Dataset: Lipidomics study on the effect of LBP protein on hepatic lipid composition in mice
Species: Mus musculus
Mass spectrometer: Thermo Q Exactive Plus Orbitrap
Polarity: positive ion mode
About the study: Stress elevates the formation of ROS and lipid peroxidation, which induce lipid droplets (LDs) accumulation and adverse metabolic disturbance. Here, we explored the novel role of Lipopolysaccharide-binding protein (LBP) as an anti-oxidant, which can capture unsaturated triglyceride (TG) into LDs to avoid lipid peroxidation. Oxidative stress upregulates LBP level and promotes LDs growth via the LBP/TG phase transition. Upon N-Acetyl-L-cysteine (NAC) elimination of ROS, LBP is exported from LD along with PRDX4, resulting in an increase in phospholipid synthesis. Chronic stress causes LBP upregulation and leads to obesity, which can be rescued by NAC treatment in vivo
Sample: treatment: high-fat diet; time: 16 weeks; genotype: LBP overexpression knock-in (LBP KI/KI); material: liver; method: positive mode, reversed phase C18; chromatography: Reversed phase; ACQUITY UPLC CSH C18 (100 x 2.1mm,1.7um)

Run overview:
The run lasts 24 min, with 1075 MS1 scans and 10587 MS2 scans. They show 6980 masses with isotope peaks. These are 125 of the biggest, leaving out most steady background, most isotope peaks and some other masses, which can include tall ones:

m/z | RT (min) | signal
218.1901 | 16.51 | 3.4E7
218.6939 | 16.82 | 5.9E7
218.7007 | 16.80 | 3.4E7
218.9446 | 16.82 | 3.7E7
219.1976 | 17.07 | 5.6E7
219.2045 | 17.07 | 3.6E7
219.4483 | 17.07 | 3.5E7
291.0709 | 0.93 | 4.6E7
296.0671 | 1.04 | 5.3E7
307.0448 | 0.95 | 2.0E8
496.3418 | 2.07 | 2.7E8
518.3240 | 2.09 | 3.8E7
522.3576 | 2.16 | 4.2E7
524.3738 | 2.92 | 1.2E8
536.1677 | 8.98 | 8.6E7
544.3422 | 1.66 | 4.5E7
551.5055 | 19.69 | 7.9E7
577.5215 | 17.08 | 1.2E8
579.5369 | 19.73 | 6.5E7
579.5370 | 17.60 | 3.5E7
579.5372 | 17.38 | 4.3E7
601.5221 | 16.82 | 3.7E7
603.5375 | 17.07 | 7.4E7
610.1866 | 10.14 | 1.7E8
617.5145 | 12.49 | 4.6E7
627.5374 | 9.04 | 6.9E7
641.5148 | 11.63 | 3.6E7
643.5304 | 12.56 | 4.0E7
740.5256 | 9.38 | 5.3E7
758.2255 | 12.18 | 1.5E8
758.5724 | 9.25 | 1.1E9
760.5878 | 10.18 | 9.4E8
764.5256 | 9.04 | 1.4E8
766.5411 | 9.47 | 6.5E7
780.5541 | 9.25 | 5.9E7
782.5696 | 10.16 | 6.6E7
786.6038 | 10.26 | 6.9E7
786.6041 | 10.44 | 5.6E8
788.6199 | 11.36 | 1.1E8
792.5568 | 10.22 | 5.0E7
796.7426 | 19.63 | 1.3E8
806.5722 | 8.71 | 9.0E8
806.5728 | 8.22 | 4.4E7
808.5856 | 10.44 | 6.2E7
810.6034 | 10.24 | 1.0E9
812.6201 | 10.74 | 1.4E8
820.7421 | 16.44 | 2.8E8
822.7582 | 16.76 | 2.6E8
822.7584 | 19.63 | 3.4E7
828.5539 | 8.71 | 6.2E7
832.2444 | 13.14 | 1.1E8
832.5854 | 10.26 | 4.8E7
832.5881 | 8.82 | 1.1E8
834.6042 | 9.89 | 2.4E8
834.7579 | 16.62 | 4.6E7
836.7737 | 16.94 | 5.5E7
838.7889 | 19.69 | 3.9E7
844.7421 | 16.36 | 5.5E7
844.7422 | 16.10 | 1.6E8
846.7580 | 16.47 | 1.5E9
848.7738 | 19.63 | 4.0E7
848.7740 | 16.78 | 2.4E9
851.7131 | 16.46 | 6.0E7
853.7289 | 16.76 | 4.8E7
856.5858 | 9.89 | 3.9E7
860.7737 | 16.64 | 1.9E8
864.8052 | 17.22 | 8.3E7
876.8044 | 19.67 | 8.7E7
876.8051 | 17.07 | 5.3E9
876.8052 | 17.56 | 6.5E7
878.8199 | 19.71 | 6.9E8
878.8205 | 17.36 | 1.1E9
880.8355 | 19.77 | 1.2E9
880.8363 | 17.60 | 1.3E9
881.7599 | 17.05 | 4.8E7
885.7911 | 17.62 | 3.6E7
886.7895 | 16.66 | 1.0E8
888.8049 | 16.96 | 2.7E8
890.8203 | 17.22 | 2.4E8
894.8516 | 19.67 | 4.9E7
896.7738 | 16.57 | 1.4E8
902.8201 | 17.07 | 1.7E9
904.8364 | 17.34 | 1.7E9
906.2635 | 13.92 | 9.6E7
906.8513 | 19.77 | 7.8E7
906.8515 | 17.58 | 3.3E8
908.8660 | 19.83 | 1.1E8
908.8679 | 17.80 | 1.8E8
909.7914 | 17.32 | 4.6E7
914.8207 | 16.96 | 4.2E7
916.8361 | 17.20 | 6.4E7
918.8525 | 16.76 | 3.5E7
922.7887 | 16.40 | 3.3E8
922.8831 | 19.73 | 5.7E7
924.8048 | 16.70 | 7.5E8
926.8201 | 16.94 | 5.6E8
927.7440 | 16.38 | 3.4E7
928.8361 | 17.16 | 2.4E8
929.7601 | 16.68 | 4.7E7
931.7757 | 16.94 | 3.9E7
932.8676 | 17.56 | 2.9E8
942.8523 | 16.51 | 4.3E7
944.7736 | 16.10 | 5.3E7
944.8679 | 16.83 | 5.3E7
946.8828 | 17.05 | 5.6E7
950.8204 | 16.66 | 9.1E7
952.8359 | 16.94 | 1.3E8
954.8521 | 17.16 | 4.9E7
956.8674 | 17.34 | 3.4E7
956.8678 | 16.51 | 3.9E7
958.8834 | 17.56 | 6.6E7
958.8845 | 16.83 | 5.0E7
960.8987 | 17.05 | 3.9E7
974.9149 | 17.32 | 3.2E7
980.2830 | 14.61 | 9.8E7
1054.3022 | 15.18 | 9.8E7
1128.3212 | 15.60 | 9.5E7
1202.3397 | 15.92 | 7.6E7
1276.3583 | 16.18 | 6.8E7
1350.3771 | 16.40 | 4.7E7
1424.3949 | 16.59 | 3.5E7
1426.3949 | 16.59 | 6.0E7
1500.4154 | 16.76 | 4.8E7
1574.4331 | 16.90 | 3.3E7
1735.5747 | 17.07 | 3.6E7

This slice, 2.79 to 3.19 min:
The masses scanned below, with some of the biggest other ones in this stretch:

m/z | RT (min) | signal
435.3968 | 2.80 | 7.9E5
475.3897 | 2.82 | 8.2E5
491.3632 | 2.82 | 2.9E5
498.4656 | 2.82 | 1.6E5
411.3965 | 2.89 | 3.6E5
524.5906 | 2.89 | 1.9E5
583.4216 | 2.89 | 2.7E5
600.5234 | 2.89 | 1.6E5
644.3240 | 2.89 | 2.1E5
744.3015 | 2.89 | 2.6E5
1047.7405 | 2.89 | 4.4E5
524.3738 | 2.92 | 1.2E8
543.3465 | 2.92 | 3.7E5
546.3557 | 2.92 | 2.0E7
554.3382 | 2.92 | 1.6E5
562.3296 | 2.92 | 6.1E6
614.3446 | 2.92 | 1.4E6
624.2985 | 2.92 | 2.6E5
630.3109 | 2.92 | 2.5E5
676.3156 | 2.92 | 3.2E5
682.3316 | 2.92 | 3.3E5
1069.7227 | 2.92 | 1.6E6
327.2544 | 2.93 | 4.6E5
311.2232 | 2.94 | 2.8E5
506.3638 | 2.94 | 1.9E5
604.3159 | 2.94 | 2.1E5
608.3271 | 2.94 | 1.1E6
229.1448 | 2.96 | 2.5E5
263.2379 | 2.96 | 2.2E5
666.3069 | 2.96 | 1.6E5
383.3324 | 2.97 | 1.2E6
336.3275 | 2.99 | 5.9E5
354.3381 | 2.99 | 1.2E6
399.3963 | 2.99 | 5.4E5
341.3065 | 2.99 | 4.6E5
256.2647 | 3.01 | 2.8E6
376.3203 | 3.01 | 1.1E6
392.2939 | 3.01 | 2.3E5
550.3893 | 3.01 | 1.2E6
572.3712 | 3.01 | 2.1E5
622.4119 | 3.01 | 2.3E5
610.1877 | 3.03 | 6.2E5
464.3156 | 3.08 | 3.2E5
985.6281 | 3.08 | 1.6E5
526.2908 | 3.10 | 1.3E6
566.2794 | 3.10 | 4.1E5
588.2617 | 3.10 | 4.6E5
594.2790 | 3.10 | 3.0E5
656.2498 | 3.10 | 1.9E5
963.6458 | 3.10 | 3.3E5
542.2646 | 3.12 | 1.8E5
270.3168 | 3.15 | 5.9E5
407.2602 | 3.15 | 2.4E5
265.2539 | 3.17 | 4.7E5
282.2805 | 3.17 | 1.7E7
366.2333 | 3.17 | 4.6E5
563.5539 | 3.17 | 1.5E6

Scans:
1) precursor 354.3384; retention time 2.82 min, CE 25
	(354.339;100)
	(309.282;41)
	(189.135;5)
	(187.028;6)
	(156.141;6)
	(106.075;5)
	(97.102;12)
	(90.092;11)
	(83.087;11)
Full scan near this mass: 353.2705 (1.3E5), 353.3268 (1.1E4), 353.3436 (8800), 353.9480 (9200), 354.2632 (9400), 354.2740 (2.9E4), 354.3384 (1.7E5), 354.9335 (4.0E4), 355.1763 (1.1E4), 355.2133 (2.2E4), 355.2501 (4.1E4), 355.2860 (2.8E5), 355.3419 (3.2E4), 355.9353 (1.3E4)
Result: Composition C22H44NO2+; not identified further. (p = 0.98).
Peak assignments: m/z 83.087 C6H11+ | m/z 97.102 C7H13+ | m/z 309.282 C20H37O2+ loss of C2H7N | m/z 354.339 C22H44NO2+ (precursor)

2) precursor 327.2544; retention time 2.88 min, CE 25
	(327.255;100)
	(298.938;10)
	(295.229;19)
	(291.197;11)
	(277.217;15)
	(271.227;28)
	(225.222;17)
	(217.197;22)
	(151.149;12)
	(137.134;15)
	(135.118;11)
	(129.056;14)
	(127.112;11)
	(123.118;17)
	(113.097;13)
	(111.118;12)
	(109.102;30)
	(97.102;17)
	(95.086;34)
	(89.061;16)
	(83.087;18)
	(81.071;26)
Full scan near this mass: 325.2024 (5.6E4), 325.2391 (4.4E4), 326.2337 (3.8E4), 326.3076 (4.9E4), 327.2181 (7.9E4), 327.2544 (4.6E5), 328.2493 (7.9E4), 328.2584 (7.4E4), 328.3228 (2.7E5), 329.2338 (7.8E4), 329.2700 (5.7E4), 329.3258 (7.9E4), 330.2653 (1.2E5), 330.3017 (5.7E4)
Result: Composition C19H35O4+; not identified further. (p = 0.98).
Peak assignments: m/z 81.071 C6H9+ | m/z 83.087 C6H11+ | m/z 95.086 C7H11+ | m/z 97.102 C7H13+ | m/z 109.102 C8H13+ | m/z 111.118 C8H15+ | m/z 113.097 C7H13O+ | m/z 123.118 C9H15+ | m/z 127.112 C8H15O+ | m/z 129.056 C6H9O3+ | m/z 135.118 C10H15+ | m/z 137.134 C10H17+ | m/z 151.149 C11H19+ | m/z 217.197 C16H25+ | m/z 225.222 C15H29O+ | m/z 277.217 C18H29O2+ | m/z 295.229 C18H31O3+ loss of CH4O | m/z 327.255 C19H35O4+ (precursor)

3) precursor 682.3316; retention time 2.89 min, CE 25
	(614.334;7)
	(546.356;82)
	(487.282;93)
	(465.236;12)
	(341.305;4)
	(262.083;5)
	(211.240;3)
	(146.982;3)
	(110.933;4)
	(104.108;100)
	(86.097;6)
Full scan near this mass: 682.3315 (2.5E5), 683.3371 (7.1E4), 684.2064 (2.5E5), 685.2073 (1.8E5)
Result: By mass alone: 104.108 C5H14NO+, 86.097 C5H12N+.

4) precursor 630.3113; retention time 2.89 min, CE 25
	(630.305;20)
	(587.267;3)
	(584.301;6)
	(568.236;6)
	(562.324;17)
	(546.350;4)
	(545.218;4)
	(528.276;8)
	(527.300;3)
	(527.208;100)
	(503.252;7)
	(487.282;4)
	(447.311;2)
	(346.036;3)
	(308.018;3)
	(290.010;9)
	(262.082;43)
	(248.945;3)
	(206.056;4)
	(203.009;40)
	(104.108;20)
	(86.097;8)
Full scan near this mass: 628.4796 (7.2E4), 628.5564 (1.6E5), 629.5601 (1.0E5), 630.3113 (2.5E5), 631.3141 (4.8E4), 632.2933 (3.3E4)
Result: By mass alone: 104.108 C5H14NO+, 86.097 C5H12N+.

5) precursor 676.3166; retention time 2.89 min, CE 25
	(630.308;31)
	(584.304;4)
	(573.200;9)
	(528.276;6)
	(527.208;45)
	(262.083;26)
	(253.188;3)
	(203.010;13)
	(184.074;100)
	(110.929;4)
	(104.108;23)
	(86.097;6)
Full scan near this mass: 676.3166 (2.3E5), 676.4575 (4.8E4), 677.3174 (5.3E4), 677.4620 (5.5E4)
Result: By mass alone: 104.108 C5H14NO+, 86.097 C5H12N+.

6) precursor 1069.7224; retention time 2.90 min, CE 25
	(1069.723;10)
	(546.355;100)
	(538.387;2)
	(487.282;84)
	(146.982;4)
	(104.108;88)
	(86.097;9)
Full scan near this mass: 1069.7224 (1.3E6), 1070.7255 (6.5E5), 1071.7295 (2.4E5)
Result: Composition C52H108N2NaO14P2+; not identified further. (p = 0.99).
Peak assignments: m/z 86.097 C5H12N+ | m/z 104.108 C5H14NO+ | m/z 1069.723 C52H108N2NaO14P2+ (precursor)

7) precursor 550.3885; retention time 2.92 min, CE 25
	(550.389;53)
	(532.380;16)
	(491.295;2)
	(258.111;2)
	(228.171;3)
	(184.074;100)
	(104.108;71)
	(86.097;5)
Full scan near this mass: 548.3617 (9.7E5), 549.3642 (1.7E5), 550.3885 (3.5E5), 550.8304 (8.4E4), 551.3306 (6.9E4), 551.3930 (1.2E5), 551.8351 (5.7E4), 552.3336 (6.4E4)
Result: Fragments are those of a lysophosphatidylcholine. Mass fits LPC 20:1, C28H56NO7P, as [M+H]+.
Peak assignments: m/z 86.097 C5H12N+ | m/z 104.108 C5H14NO+ | m/z 184.074 C5H15NO4P+ | m/z 532.380 C28H55NO6P+ loss of H2O | m/z 550.389 C28H57NO7P+ (precursor)

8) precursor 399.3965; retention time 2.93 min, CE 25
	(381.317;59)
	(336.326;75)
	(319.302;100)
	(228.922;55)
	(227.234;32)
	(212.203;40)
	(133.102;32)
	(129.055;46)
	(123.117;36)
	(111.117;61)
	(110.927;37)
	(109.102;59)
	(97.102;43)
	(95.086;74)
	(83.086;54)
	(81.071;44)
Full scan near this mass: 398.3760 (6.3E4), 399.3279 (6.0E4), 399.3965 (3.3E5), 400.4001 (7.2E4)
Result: Best ion formula, uncertain: C24H51N2O2+. Another ion of the same compound would help confirm this. (p = 0.59).
Peak assignments: m/z 81.071 C6H9+ | m/z 83.086 C6H11+ | m/z 95.086 C7H11+ | m/z 97.102 C7H13+ | m/z 109.102 C8H13+ | m/z 111.117 C8H15+ | m/z 123.117 C9H15+ | m/z 133.102 C10H13+ | m/z 212.203 C13H26NO+

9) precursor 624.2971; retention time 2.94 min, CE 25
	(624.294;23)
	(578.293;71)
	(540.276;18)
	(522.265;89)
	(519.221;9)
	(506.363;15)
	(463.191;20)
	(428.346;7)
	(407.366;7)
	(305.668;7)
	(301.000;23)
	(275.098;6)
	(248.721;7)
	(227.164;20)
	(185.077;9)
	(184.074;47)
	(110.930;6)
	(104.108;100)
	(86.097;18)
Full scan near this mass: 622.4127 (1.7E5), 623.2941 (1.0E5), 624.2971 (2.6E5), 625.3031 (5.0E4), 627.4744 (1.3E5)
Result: Precursor loses CH2O2 to 578.293. By mass alone: 104.108 C5H14NO+, 86.097 C5H12N+.

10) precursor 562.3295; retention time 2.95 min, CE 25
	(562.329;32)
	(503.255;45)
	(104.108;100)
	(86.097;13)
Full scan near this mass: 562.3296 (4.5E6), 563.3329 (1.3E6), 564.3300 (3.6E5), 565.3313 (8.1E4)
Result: Tentatively the lipid LPC 18:0 (C26H54NO7P, [M+K]+). (p = 0.56).
Peak assignments: m/z 86.097 C5H12N+ | m/z 104.108 C5H14NO+ | m/z 503.255 C23H45KO7P+ loss of C3H9N | m/z 562.329 C26H54KNO7P+ (precursor)

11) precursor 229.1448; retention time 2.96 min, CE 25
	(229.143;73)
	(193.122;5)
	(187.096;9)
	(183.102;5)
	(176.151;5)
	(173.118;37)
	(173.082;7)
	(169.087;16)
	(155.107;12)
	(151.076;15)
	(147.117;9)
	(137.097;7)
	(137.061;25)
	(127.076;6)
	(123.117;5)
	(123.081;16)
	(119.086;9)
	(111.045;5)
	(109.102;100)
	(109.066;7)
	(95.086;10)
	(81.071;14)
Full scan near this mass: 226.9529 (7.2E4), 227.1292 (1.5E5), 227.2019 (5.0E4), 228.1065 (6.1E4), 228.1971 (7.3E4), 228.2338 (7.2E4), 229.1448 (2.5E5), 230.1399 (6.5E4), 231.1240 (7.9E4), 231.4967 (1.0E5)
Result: Tentative formulas, best first: C12H21O4+ 0.72. The first would be C12H20O4 as [M+H]+. If C12H21O4+: peaks explained: 183.102 C10H15O3+, 173.118 C9H17O3+, 173.082 C8H13O4+, 169.087 C9H13O3+, 155.107 C9H15O2+, 151.076 C9H11O2+, 147.117 C11H15+, 137.097 C9H13O+, 127.076 C7H11O2+, 123.117 C9H15+, 123.081 C8H11O+, 119.086 C9H11+, 111.045 C6H7O2+, 109.102 C8H13+, 109.066 C7H9O+, 95.086 C7H11+, 81.071 C6H9+.

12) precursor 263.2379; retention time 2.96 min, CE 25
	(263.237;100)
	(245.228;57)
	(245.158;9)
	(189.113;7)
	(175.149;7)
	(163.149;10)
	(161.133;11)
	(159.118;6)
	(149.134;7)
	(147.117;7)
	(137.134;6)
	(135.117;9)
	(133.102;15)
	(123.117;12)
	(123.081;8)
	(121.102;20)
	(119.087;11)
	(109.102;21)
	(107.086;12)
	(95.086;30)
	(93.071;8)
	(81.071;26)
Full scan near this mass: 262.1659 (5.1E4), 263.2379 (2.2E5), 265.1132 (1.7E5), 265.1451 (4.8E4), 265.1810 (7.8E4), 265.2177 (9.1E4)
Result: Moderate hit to 2,4,6-Tri-tert-butylphenol, c1c(C(C)(C)C)cc(C(C)(C)C)c(O)c1C(C)(C)C; C18H30O as [M+H]+. The formula is firmer than the structure.
Peak assignments: m/z 81.071 C6H9+ | m/z 95.086 C7H11+ | m/z 109.102 C8H13+ | m/z 119.087 C9H11+ | m/z 121.102 C9H13+ | m/z 123.117 C9H15+ | m/z 133.102 C10H13+ | m/z 135.117 C10H15+ | m/z 149.134 C11H17+ | m/z 161.133 C12H17+ | m/z 163.149 C12H19+ | m/z 175.149 C13H19+ loss of C5H12O | m/z 245.228 C18H29+ loss of H2O | m/z 263.237 C18H31O+ (precursor)

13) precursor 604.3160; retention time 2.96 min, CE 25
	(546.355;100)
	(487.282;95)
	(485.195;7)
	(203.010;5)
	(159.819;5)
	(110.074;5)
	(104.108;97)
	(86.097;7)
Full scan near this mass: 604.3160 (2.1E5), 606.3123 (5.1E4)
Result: By mass alone: 104.108 C5H14NO+, 86.097 C5H12N+.

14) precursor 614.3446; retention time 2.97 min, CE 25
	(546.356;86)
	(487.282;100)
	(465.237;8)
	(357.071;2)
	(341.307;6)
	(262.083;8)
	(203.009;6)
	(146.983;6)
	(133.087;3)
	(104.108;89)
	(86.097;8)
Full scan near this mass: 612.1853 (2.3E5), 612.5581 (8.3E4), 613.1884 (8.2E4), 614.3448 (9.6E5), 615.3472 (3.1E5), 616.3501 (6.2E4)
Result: By mass alone: 104.108 C5H14NO+, 86.097 C5H12N+.

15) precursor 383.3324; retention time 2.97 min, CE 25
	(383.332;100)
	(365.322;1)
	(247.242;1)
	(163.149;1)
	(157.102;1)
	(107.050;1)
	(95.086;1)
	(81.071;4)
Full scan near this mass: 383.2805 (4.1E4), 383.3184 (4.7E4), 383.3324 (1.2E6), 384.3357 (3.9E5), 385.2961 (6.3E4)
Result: Composition C27H43O+; not identified further. (p = 1.00).
Peak assignments: m/z 81.071 C6H9+ | m/z 95.086 C7H11+ | m/z 107.050 C7H7O+ | m/z 157.102 C12H13+ | m/z 163.149 C12H19+ | m/z 365.322 C27H41+ loss of H2O | m/z 383.332 C27H43O+ (precursor)

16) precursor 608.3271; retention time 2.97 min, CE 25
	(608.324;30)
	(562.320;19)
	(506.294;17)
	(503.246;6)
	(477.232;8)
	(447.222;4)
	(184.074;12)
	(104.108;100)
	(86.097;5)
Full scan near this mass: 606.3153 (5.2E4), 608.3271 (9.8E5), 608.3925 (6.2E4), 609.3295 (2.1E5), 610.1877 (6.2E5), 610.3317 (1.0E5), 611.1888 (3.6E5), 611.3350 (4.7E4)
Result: By mass alone: 104.108 C5H14NO+, 86.097 C5H12N+.

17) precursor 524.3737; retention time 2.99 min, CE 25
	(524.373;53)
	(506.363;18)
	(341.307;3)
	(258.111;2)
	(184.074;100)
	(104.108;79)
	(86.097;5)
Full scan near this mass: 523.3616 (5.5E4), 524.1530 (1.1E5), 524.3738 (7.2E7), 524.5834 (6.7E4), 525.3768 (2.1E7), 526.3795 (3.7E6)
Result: Comes out with scan 10, and the two masses fit one molecule, C26H54NO7P, as [M+K]+ there and [M+H]+ here. [M+H]+ of LPC 18:0, C26H54NO7P (rule-based lipid annotation).
Peak assignments: m/z 86.097 C5H12N+ | m/z 104.108 C5H14NO+ | m/z 184.074 C5H15NO4P+ | m/z 506.363 C26H53NO6P+ loss of H2O | m/z 524.373 C26H55NO7P+ (precursor)

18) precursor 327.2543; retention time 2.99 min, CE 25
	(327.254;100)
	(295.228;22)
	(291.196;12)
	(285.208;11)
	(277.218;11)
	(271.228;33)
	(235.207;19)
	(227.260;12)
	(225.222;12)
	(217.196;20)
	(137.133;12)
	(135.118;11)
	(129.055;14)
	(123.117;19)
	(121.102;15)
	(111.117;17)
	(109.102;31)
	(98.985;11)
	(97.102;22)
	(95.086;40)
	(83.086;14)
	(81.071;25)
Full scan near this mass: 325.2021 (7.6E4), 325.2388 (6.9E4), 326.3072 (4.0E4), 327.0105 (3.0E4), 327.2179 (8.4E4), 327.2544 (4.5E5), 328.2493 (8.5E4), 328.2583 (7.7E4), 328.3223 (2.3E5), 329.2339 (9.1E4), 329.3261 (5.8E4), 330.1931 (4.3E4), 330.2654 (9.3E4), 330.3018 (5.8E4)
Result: Composition C19H35O4+; not identified further. (p = 0.97).
Peak assignments: m/z 81.071 C6H9+ | m/z 83.086 C6H11+ | m/z 95.086 C7H11+ | m/z 97.102 C7H13+ | m/z 109.102 C8H13+ | m/z 111.117 C8H15+ | m/z 121.102 C9H13+ | m/z 123.117 C9H15+ | m/z 129.055 C6H9O3+ | m/z 135.118 C10H15+ | m/z 137.133 C10H17+ | m/z 217.196 C16H25+ | m/z 225.222 C15H29O+ | m/z 235.207 C16H27O+ loss of C3H8O3 | m/z 277.218 C18H29O2+ | m/z 285.208 C16H29O4+ loss of C3H6 | m/z 295.228 C18H31O3+ loss of CH4O | m/z 327.254 C19H35O4+ (precursor)

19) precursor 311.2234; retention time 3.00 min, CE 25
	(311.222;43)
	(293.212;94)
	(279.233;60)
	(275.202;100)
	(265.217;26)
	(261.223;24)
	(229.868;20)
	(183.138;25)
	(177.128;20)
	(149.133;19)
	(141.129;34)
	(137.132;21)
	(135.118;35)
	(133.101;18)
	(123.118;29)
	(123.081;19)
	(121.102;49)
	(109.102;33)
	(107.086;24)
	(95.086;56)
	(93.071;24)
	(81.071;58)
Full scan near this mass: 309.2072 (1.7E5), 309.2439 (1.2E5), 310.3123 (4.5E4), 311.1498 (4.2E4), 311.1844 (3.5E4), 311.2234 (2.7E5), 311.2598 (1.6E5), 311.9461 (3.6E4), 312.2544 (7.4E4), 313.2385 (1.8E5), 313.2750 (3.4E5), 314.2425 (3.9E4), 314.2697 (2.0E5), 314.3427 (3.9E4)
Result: Composition C18H31O4+; not identified further. (p = 1.00).
Peak assignments: m/z 81.071 C6H9+ | m/z 93.071 C7H9+ | m/z 95.086 C7H11+ | m/z 107.086 C8H11+ | m/z 109.102 C8H13+ | m/z 121.102 C9H13+ | m/z 123.081 C8H11O+ | m/z 123.118 C9H15+ | m/z 133.101 C10H13+ | m/z 135.118 C10H15+ | m/z 141.129 C9H17O+ | m/z 149.133 C11H17+ | m/z 275.202 C18H27O2+ loss of 2 H2O | m/z 311.222 C18H31O4+ (precursor)

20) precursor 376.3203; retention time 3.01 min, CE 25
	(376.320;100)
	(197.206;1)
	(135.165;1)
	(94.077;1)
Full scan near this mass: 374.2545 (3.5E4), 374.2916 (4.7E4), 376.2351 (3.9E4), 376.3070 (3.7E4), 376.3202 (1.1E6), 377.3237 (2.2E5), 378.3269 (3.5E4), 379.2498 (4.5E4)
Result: Elutes with scan 1, and together they fit one molecule, C22H43NO2, as [M+H]+ there and [M+Na]+ here. That would make the ion C22H43NNaO2+.

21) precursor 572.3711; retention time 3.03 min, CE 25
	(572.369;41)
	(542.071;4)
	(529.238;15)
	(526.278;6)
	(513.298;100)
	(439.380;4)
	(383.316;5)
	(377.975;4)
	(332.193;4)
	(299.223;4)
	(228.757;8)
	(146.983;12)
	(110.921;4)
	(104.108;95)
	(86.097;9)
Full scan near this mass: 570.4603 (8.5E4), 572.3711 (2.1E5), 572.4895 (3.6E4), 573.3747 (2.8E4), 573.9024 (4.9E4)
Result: Appears at about the same time as scan 7, and together they fit one molecule, C28H56NO7P, as [M+H]+ there and [M+Na]+ here. So this ion is probably C28H56NNaO7P+.
Peak assignments: m/z 86.097 C5H12N+ | m/z 104.108 C5H14NO+ | m/z 146.983 C2H5NaO4P+ | m/z 299.223 C17H31O4+ | m/z 383.316 C21H44NaO4+ | m/z 439.380 C25H52NaO4+ | m/z 513.298 C25H47NaO7P+ loss of C3H9N | m/z 572.369 C28H56NNaO7P+ (precursor)

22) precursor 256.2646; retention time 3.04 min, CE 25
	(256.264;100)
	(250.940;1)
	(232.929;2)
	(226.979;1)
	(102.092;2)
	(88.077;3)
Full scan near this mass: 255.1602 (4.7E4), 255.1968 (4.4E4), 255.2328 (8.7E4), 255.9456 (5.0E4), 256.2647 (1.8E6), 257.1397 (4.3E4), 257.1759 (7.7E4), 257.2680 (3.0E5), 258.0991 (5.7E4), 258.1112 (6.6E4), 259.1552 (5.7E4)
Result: Ion C16H34NO+, likely [M+H]+ of C16H33NO; structure open. (p = 0.83).
Peak assignments: m/z 88.077 C4H10NO+ | m/z 102.092 C5H12NO+ | m/z 256.264 C16H34NO+ (precursor)

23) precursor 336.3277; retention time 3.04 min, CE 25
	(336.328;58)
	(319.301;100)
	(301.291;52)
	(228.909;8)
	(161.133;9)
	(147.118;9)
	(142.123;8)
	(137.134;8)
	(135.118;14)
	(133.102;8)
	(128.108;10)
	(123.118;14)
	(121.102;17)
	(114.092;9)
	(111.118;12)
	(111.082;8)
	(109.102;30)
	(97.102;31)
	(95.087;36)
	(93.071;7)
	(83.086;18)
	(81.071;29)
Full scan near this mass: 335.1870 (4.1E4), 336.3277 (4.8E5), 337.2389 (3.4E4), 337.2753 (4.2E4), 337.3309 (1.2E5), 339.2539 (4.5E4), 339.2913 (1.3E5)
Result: Composition C22H42NO+; not identified further. (p = 0.99).
Peak assignments: m/z 81.071 C6H9+ | m/z 83.086 C6H11+ | m/z 93.071 C7H9+ | m/z 95.087 C7H11+ | m/z 97.102 C7H13+ | m/z 109.102 C8H13+ | m/z 111.082 C7H11O+ | m/z 111.118 C8H15+ | m/z 114.092 C6H12NO+ | m/z 121.102 C9H13+ | m/z 123.118 C9H15+ | m/z 128.108 C7H14NO+ | m/z 133.102 C10H13+ | m/z 135.118 C10H15+ | m/z 137.134 C10H17+ | m/z 142.123 C8H16NO+ | m/z 147.118 C11H15+ | m/z 161.133 C12H17+ | m/z 301.291 C22H37+ loss of H2O + NH3 | m/z 336.328 C22H42NO+ (precursor)

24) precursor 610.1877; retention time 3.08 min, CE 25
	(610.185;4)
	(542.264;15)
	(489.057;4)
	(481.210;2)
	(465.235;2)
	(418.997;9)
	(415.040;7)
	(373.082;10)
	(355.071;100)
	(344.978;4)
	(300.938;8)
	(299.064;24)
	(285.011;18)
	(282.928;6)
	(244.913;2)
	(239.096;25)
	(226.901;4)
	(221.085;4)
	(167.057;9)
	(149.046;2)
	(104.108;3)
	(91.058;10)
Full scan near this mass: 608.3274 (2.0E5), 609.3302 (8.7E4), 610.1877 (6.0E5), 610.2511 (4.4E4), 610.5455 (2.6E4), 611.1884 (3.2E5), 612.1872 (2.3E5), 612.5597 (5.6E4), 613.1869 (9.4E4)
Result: Likely siloxane background ion. (p = 0.95)

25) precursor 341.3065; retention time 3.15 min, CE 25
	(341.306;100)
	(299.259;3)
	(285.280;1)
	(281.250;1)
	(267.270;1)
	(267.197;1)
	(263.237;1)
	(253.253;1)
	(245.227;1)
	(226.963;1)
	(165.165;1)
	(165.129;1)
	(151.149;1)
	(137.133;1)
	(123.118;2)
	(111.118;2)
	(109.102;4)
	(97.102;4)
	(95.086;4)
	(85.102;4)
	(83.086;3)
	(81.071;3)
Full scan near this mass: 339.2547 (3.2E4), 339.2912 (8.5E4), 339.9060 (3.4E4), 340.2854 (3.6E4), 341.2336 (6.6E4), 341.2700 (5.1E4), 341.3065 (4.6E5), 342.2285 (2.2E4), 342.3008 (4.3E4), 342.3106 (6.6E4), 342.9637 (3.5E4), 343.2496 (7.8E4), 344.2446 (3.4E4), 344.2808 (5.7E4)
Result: Likely the lipid MG 18:0 (C21H42O4, [M+H-H2O]+). (p = 0.86).
Peak assignments: m/z 81.071 C6H9+ | m/z 83.086 C6H11+ | m/z 85.102 C6H13+ | m/z 95.086 C7H11+ | m/z 97.102 C7H13+ | m/z 109.102 C8H13+ | m/z 111.118 C8H15+ | m/z 123.118 C9H15+ | m/z 137.133 C10H17+ | m/z 151.149 C11H19+ | m/z 165.129 C11H17O+ | m/z 165.165 C12H21+ | m/z 267.270 C18H35O+ loss of C3H6O2 | m/z 281.250 C18H33O2+ loss of C3H8O | m/z 299.259 C18H35O3+ loss of C3H6 | m/z 341.306 C21H41O3+ (precursor)

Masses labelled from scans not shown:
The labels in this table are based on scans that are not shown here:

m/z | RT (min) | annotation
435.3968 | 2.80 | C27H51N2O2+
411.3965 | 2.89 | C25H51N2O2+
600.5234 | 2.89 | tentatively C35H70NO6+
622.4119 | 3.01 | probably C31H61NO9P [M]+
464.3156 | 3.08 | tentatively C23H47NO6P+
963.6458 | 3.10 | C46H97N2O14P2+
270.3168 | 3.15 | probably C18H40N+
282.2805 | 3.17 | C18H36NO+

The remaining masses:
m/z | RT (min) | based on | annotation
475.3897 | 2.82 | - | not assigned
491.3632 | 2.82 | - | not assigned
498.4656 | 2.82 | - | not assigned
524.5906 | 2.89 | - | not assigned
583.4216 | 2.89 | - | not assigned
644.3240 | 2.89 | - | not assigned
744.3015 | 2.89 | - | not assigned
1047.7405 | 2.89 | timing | probably [2M+H]+ of the molecule that gives 524.3738 (LPC 18:0)
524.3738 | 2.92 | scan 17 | LPC 18:0, C26H54NO7P [M+H]+
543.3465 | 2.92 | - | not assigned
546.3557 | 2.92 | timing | probably [M+Na]+ of the molecule that gives 524.3738 (LPC 18:0)
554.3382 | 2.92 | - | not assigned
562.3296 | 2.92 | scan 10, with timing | probably [M+K]+ of the molecule that gives 524.3738 (LPC 18:0)
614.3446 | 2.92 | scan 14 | not assigned
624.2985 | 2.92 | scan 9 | not assigned
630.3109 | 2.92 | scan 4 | not assigned
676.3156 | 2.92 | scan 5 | not assigned
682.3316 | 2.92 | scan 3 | not assigned
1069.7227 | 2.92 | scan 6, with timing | probably [2M+Na]+ of the molecule that gives 524.3738 (LPC 18:0)
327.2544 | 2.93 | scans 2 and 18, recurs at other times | C19H35O4+ (perhaps background, or a peak's tail)
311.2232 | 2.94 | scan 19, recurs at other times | C18H31O4+ (perhaps background, or a peak's tail)
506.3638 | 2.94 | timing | probably [M+H-H2O]+ of the molecule that gives 524.3738 (LPC 18:0)
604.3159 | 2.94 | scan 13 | not assigned
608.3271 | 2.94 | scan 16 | not assigned
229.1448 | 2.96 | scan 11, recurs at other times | not assigned (perhaps background, or a peak's tail)
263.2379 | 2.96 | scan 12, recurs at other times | tentatively 2,4,6-Tri-tert-butylphenol or an isomer, C18H30O [M+H]+, usually a lab contaminant (perhaps background, or a peak's tail)
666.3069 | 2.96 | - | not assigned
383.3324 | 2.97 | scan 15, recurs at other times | C27H43O+ (perhaps background, or a peak's tail)
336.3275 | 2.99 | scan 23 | C22H42NO+
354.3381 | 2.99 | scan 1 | C22H44NO2+, which with 376.3203 and 392.2939 fits [M+H]+ of C22H43NO2
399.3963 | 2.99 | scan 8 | tentatively C24H51N2O2+
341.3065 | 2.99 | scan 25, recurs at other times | likely MG 18:0, C21H42O4 [M+H-H2O]+ (perhaps background, or a peak's tail)
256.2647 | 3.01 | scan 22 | probably C16H33NO [M+H]+
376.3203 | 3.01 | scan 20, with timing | probably [M+Na]+ of the molecule that gives 354.3381 (C22H43NO2)
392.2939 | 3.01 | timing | probably [M+K]+ of the molecule that gives 354.3381 (C22H43NO2)
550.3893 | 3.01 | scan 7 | LPC 20:1, C28H56NO7P [M+H]+
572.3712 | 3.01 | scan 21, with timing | probably [M+Na]+ of the molecule that gives 550.3893 (LPC 20:1)
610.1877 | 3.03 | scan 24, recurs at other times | probably a siloxane background ion (perhaps background, or a peak's tail)
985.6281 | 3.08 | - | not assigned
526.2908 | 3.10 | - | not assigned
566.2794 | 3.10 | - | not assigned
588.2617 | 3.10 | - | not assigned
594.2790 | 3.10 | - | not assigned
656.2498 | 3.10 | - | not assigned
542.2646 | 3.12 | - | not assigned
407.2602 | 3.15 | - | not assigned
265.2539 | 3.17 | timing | probably [M+H-NH3]+ of the molecule that gives 282.2805 (C18H35NO)
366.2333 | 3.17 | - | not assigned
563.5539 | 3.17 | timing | probably [2M+H]+ of the molecule that gives 282.2805 (C18H35NO)

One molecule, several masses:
- At 2.92 min, 6 masses probably come from one molecule, LPC 18:0 (C26H54NO7P): 524.3738 [M+H]+, 546.3557 [M+Na]+, 562.3296 [M+K]+, 506.3638 [M+H-H2O]+, 1047.7405 [2M+H]+ and 1069.7227 [2M+Na]+.
- At 2.99 min, 3 masses probably come from one molecule, C22H43NO2: 354.3381 [M+H]+, 376.3203 [M+Na]+ and 392.2939 [M+K]+.
- At 3.01 min, 2 masses probably come from one molecule, LPC 20:1 (C28H56NO7P): 550.3893 [M+H]+ and 572.3712 [M+Na]+.
- At 3.17 min, 3 masses probably come from one molecule, C18H35NO: 282.2805 [M+H]+, 563.5539 [2M+H]+ and 265.2539 [M+H-NH3]+.